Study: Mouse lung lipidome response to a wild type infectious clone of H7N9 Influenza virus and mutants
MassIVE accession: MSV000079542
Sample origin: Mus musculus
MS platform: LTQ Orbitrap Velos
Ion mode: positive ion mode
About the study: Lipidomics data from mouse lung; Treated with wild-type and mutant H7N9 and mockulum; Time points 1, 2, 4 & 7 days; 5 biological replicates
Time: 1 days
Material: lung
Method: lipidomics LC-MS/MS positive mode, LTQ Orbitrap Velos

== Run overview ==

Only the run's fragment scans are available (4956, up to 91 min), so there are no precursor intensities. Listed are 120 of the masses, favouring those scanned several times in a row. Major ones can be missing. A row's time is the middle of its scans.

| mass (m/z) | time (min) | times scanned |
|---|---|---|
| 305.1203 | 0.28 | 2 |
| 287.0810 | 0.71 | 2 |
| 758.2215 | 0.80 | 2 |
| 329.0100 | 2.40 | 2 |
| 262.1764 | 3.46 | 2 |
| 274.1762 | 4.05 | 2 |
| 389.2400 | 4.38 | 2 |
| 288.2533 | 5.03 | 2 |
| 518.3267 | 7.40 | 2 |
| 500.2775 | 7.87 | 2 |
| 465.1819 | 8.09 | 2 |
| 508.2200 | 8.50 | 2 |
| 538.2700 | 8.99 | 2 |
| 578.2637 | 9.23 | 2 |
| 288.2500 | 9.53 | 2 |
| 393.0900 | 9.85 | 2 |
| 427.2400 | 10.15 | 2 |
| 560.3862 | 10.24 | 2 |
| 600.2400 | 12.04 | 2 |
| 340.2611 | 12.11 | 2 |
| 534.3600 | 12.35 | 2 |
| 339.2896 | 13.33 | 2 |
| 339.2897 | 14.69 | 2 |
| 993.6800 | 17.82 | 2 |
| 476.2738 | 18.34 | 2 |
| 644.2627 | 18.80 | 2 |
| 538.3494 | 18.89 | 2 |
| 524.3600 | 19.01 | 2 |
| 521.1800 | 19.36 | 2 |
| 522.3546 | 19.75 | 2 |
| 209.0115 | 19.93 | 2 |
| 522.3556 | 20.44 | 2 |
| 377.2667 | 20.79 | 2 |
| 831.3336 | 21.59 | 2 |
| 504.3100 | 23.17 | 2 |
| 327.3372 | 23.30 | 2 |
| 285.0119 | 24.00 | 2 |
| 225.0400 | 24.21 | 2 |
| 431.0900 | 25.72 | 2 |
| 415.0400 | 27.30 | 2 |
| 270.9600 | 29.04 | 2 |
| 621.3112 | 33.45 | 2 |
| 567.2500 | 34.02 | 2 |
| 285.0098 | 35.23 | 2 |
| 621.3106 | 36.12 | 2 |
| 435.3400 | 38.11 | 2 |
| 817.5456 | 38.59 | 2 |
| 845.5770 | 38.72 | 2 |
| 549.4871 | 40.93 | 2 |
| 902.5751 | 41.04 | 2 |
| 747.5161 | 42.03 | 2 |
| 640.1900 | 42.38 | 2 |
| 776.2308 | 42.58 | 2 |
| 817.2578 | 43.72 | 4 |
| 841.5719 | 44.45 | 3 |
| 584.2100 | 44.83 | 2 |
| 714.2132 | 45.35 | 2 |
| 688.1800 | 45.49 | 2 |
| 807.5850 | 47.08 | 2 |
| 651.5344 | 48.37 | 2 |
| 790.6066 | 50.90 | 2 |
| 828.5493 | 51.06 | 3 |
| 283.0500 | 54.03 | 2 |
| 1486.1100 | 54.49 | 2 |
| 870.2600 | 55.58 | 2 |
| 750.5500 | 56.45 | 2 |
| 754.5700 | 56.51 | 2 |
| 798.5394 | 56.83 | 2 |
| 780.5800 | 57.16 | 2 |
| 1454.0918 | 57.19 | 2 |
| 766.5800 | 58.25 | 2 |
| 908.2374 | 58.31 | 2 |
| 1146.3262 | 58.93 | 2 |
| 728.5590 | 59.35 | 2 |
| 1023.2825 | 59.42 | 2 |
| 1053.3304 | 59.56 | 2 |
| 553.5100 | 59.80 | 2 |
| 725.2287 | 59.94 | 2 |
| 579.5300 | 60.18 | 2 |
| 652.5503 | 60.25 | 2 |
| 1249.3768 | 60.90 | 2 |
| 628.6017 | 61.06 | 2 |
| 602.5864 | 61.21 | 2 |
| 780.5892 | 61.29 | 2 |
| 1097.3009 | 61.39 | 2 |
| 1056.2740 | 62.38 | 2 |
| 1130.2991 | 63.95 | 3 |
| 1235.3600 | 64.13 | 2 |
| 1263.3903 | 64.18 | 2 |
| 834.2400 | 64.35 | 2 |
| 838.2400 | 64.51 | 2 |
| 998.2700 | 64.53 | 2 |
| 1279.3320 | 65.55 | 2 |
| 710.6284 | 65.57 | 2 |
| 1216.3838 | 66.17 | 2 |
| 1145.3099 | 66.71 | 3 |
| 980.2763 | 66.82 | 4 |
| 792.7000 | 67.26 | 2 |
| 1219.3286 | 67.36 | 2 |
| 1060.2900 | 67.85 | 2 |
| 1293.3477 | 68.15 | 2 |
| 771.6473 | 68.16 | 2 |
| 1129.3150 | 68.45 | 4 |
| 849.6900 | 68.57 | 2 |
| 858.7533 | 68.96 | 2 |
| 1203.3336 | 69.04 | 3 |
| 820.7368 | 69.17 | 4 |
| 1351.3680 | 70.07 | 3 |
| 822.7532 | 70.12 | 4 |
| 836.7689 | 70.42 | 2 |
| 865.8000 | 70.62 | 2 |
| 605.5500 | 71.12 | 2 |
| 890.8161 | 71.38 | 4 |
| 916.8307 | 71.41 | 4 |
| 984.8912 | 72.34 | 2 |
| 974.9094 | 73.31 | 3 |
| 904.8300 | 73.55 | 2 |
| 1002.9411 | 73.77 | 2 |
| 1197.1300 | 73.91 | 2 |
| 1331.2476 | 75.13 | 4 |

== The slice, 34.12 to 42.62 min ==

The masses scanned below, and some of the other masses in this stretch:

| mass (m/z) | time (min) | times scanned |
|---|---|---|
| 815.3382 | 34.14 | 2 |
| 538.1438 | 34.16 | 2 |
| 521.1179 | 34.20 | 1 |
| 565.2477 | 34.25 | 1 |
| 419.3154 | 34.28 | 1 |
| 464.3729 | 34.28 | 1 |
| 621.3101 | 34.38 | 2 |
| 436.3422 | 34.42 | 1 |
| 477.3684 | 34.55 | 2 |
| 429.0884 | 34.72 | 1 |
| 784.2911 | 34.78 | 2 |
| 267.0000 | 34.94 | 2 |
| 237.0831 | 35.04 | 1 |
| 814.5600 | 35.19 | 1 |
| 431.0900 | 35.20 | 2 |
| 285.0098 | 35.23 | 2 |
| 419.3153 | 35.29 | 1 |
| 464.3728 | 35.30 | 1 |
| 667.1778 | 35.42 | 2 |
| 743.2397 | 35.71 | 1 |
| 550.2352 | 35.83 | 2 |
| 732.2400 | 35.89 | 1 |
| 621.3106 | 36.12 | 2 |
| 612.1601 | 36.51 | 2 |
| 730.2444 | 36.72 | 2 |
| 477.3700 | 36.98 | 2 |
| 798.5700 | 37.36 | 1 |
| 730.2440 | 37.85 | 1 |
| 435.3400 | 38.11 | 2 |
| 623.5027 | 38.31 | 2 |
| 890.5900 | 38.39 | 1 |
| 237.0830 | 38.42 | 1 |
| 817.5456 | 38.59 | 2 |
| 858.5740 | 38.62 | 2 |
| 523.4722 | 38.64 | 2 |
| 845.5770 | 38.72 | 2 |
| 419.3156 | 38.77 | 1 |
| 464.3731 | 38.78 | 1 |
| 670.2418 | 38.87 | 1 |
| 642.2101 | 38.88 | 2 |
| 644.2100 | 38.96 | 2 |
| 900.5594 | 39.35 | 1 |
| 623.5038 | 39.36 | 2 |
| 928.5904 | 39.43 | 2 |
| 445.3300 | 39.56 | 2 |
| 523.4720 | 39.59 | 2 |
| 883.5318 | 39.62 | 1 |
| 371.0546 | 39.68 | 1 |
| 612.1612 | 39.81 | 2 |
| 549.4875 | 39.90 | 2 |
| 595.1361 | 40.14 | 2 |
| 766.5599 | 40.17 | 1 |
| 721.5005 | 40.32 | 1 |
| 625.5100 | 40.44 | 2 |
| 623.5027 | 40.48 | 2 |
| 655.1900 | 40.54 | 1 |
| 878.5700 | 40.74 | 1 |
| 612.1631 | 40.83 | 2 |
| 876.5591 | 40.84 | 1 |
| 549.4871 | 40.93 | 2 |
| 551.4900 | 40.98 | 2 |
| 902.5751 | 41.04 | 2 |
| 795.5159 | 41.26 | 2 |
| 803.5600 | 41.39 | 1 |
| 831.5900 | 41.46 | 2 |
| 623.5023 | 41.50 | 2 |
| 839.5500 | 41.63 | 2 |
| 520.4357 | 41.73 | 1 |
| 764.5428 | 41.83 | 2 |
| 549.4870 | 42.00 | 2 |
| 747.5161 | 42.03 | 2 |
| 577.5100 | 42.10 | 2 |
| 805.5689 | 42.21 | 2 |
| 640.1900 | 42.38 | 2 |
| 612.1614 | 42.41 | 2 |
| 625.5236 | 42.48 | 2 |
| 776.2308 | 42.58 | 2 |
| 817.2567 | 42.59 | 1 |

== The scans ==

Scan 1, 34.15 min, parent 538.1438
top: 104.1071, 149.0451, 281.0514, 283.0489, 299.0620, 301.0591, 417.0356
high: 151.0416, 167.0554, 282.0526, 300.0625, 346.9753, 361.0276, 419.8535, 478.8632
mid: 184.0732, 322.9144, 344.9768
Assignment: Low-mass fragments fit 104.1071 C5H14NO+.

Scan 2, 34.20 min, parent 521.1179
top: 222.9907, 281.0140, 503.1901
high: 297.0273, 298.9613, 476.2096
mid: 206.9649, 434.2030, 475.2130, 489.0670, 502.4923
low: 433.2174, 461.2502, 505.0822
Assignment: Likely siloxane background ion. A better scan would help confirm this. Estimated probability 0.93.

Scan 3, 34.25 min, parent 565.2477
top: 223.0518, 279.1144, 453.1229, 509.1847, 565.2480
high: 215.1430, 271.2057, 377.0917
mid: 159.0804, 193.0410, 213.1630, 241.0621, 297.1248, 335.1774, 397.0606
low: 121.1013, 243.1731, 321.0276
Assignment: Tentative composition C29H43O7P2+. Estimated probability 0.58.
Assigned peaks: m/z 159.0804 C11H11O+; m/z 213.1630 C16H21+; m/z 215.1430 C15H19O+; m/z 223.0518 C11H12O3P+; m/z 241.0621 C11H14O4P+; m/z 271.2057 C19H27O+; m/z 279.1144 C15H20O3P+; m/z 297.1248 C15H22O4P+; m/z 335.1774 C19H28O3P+; m/z 377.0917 C15H23O7P2+; m/z 397.0606 C17H19O7P2+; m/z 453.1229 C21H27O7P2+; m/z 509.1847 C25H35O7P2+ (loss of C4H8); m/z 565.2480 C29H43O7P2+ (precursor)

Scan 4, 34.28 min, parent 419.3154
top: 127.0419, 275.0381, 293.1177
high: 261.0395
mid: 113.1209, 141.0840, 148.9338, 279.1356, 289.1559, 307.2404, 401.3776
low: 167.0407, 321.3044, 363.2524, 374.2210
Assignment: Tentative composition C26H43O4+. A better scan would help confirm this. Some main peaks are unassigned, so the spectrum may be mixed.

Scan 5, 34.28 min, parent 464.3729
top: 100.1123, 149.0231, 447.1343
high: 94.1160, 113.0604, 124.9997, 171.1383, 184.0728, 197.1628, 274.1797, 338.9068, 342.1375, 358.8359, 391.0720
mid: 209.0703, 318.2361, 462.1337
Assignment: Low-mass fragments fit 171.1383 C10H19O2+, 113.0604 C6H9O2+, 100.1123 C6H14N+.

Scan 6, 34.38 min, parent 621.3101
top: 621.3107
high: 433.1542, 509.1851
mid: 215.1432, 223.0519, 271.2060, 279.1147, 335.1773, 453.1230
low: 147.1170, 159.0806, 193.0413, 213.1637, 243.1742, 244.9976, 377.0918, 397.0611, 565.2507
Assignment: Likely formula C33H50O7P2 ([M+H]+, ion C33H51O7P2+). Estimated probability 0.96.
Assigned peaks: m/z 147.1170 C11H15+; m/z 159.0806 C11H11O+; m/z 213.1637 C16H21+; m/z 215.1432 C15H19O+; m/z 223.0519 C11H12O3P+; m/z 243.1742 C17H23O+; m/z 244.9976 C5H11O7P2+; m/z 271.2060 C19H27O+; m/z 279.1147 C15H20O3P+; m/z 335.1773 C19H28O3P+; m/z 377.0918 C15H23O7P2+; m/z 397.0611 C17H19O7P2+; m/z 433.1542 C19H31O7P2+; m/z 453.1230 C21H27O7P2+; m/z 509.1851 C25H35O7P2+; m/z 565.2507 C29H43O7P2+ (loss of C4H8); m/z 621.3107 C33H51O7P2+ (precursor)

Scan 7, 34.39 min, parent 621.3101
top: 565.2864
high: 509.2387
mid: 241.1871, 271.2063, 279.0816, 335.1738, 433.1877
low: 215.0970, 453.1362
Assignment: Likely formula C33H50O7P2 ([M+H]+, ion C33H51O7P2+). A better scan would help confirm this. Estimated probability 0.89.
Chance of each structure for C33H50O7P2 [M+H]+: CC(C)(C)c1ccc(OP2OCC3(CO2)COP(=O)(Oc2ccc(C(C)(C)C)cc2C(C)(C)C)OC3)c(C(C)(C)C)c1 0.29; CC(C)(C)c1ccc(OP2(=O)OCC3(CO2)COP(=O)(c2ccc(C(C)(C)C)cc2C(C)(C)C)OC3)c(C(C)(C)C)c1 (in silico) 0.03; none of these 0.68
Assigned peaks: m/z 271.2063 C19H27O+; m/z 279.0816 C21H11O+; m/z 335.1738 C12H33O6P2+; m/z 509.2387 C30H39O3P2+; m/z 565.2864 C30H47O6P2+ (loss of C3H4O)

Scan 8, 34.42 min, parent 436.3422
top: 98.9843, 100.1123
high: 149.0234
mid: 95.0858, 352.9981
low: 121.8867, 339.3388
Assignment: Low-mass fragments fit 100.1123 C6H14N+, 95.0858 C7H11+.

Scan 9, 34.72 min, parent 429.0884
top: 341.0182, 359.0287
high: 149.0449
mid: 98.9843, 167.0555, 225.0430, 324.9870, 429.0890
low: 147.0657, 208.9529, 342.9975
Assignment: Likely siloxane background ion. Estimated probability 0.95.

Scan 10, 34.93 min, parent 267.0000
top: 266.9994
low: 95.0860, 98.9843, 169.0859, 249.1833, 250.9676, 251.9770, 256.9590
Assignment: Likely inorganic or metal-containing ion. A better scan would help confirm this. Estimated probability 0.78.

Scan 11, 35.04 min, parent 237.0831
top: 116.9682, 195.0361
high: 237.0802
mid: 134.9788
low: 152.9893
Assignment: Likely inorganic or metal-containing ion. Estimated probability 0.93.

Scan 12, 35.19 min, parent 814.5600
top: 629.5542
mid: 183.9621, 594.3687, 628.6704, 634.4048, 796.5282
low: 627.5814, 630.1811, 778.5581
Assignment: phosphatidylserine; PS 38:3; C44H80NO10P; [M+H]+.
Assigned peaks: m/z 594.3687 C33H55O7P+•; m/z 629.5542 C41H73O4+; m/z 634.4048 C32H61NO9P+; m/z 796.5282 C44H77O10P+•

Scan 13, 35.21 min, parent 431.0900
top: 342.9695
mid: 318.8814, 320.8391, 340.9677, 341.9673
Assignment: Likely inorganic or metal-containing ion. Estimated probability 0.65.

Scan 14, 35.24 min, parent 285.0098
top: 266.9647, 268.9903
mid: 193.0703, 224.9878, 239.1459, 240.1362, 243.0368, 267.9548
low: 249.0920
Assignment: Likely inorganic or metal-containing ion. A better scan would help confirm this. Estimated probability 0.78.

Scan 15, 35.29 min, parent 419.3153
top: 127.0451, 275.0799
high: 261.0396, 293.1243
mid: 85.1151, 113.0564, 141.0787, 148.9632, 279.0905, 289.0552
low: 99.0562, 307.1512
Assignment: Tentative composition C26H43O4+. A better scan would help confirm this. Some main peaks are unassigned, so the spectrum may be mixed.

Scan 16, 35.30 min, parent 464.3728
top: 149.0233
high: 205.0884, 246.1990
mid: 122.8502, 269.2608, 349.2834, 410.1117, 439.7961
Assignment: Tentative composition C28H50NO4+. Estimated probability 0.82. Class: Benzene and substituted derivatives.
Chance of each structure for C28H46O4 [M+NH4]+: Didecyl phthalate, CCCCCCCCCCOC(=O)c1ccccc1C(=O)OCCCCCCCCCC 0.18; none of these 0.82
Assigned peaks: m/z 149.0233 C8H5O3+; m/z 246.1990 C17H26O+•

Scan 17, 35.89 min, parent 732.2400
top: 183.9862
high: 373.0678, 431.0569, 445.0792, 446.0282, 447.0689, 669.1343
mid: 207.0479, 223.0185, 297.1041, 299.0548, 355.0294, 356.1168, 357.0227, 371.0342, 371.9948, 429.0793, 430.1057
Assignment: Candidate ion formulas, none certain: C40H39NNaO11+ 0.08.

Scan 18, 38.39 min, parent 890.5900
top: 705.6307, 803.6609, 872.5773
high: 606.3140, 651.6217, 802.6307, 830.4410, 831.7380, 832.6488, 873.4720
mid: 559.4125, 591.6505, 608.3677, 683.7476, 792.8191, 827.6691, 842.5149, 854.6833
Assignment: Tentative composition C50H85NO10P+. A better scan would help confirm this.

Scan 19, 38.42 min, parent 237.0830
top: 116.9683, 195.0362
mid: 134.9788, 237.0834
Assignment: Likely inorganic or metal-containing ion. Estimated probability 0.93.

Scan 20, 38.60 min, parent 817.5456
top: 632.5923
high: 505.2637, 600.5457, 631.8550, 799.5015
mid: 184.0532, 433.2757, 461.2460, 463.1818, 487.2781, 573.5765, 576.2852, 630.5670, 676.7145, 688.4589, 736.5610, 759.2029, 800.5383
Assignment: Tentative composition C48H73N4O7+. Another ion of the same compound would help confirm this. Some main peaks are unassigned, so the spectrum may be mixed.

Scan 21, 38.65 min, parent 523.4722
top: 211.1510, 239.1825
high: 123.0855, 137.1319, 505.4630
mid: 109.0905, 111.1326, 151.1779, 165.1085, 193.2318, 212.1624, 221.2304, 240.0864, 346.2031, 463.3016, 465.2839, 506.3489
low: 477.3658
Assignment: The ion is C33H63O4+. A better scan would help confirm this.

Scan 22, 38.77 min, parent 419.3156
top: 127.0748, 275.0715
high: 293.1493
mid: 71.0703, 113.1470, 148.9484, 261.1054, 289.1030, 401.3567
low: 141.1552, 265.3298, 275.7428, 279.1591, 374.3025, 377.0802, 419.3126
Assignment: Tentative composition C26H43O4+. Some main peaks are unassigned, so the spectrum may be mixed.

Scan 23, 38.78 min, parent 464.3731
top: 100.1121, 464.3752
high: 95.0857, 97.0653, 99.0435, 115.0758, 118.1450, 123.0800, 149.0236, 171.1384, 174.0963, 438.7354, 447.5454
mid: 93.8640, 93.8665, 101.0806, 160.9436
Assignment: Tentative composition C28H50NO4+. Estimated probability 0.81.
Assigned peaks: m/z 95.0857 C7H11+; m/z 97.0653 C6H9O+; m/z 99.0435 C5H7O2+; m/z 100.1121 C6H14N+; m/z 115.0758 C6H11O2+; m/z 123.0800 C8H11O+; m/z 149.0236 C8H5O3+; m/z 171.1384 C10H19O2+; m/z 464.3752 C28H50NO4+ (precursor)

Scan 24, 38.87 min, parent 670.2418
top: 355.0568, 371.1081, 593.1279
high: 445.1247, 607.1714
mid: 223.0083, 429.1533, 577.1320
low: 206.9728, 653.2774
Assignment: Likely siloxane background ion. A better scan would help confirm this. Estimated probability 0.93.

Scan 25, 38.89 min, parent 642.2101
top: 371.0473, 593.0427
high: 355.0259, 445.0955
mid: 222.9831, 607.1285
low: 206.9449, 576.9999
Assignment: Likely siloxane background ion. A better scan would help confirm this. Estimated probability 0.93.

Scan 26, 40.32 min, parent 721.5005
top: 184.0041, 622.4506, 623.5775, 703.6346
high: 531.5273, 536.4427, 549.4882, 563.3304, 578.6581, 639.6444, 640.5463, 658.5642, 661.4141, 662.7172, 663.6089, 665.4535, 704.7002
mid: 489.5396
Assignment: Tentative composition C38H74O10P+. Some main peaks are unassigned, so the spectrum may be mixed.

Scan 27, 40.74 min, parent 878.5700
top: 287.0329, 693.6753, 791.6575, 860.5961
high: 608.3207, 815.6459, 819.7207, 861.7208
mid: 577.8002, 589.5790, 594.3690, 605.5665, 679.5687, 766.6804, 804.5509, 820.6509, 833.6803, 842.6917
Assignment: Tentative composition C52H81NO8P+. Some main peaks are unassigned, so the spectrum may be mixed.

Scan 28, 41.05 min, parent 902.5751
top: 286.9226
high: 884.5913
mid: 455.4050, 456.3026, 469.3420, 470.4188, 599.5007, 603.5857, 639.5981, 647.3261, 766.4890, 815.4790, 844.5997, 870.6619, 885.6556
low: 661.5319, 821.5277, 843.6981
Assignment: Tentative composition C47H85NO13P+. Some main peaks are unassigned, so the spectrum may be mixed.

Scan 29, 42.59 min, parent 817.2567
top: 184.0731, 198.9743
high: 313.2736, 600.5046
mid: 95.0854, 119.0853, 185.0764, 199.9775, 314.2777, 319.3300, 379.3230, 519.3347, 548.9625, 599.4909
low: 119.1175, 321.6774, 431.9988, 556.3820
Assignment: Low-mass fragments fit 119.0853 C9H11+, 95.0854 C7H11+.

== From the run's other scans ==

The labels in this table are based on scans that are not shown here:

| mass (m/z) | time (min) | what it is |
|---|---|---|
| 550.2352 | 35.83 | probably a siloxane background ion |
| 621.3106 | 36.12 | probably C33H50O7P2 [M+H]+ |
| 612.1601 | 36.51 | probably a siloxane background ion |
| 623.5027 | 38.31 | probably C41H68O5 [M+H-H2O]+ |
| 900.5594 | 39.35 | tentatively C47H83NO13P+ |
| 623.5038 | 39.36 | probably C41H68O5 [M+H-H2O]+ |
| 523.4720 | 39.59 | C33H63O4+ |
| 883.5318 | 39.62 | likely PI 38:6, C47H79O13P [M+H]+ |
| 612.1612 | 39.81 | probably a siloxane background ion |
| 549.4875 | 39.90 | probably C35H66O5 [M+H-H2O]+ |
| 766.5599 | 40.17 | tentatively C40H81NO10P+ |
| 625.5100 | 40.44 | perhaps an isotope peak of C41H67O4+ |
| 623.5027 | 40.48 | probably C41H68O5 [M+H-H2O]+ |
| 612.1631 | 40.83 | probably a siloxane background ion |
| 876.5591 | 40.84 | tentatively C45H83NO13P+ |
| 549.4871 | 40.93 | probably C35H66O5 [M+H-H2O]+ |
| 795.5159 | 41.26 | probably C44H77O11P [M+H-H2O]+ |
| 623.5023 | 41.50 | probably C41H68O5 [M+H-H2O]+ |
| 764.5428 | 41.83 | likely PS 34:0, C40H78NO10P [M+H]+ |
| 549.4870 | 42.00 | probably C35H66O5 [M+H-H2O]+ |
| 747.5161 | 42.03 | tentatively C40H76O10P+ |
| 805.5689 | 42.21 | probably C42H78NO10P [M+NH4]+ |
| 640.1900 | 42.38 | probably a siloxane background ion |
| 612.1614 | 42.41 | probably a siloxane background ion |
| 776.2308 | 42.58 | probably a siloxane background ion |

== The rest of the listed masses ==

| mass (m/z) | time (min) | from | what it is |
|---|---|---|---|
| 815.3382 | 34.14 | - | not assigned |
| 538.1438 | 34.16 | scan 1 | not assigned |
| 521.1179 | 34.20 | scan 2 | probably a siloxane background ion |
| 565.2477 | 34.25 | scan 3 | tentatively C29H43O7P2+ |
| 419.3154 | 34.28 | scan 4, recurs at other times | tentatively C26H43O4+ (the spectrum may be mixed) (perhaps background, or a peak's tail) |
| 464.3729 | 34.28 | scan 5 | not assigned |
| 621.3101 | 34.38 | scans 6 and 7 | probably C33H50O7P2 [M+H]+ |
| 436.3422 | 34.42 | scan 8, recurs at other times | not assigned (perhaps background, or a peak's tail) |
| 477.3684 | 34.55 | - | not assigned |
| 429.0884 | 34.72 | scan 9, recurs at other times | probably a siloxane background ion (perhaps background, or a peak's tail) |
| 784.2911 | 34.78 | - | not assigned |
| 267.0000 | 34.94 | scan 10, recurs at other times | probably an inorganic or metal-containing ion (perhaps background, or a peak's tail) |
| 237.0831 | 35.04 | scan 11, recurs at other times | probably an inorganic or metal-containing ion (perhaps background, or a peak's tail) |
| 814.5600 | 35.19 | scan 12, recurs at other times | PS 38:3, C44H80NO10P [M+H]+ (perhaps background, or a peak's tail) |
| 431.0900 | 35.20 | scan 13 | probably an inorganic or metal-containing ion |
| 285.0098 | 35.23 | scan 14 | probably an inorganic or metal-containing ion |
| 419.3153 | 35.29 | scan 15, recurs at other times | tentatively C26H43O4+ (the spectrum may be mixed) (perhaps background, or a peak's tail) |
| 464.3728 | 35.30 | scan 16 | tentatively C28H50NO4+ |
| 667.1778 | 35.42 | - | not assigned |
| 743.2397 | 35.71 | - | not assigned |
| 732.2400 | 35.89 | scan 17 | not assigned |
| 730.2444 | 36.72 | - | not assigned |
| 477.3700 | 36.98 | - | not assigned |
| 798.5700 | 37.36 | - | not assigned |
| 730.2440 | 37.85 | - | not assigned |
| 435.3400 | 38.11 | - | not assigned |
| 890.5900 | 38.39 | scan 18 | tentatively C50H85NO10P+ |
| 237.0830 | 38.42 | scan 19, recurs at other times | probably an inorganic or metal-containing ion (perhaps background, or a peak's tail) |
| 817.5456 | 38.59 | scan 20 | tentatively C48H73N4O7+ (the spectrum may be mixed) |
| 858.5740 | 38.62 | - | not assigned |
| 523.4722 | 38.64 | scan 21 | probably C33H63O4+ |
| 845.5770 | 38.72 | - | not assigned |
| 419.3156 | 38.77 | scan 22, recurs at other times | tentatively C26H43O4+ (the spectrum may be mixed) (perhaps background, or a peak's tail) |
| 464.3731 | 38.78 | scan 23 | tentatively C28H50NO4+ |
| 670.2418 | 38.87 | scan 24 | probably a siloxane background ion |
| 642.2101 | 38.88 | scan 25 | probably a siloxane background ion |
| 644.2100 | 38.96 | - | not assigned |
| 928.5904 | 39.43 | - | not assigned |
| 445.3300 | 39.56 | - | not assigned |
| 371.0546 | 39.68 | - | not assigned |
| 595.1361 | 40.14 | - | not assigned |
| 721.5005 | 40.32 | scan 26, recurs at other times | tentatively C38H74O10P+ (the spectrum may be mixed) (perhaps background, or a peak's tail) |
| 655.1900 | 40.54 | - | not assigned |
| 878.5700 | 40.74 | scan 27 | tentatively C52H81NO8P+ (the spectrum may be mixed) |
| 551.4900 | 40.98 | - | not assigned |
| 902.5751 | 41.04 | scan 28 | tentatively C47H85NO13P+ (the spectrum may be mixed) |
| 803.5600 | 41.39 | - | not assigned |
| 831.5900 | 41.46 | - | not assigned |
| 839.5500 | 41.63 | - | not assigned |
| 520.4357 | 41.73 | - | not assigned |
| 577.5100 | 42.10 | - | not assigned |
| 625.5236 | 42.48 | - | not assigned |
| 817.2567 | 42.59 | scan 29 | not assigned |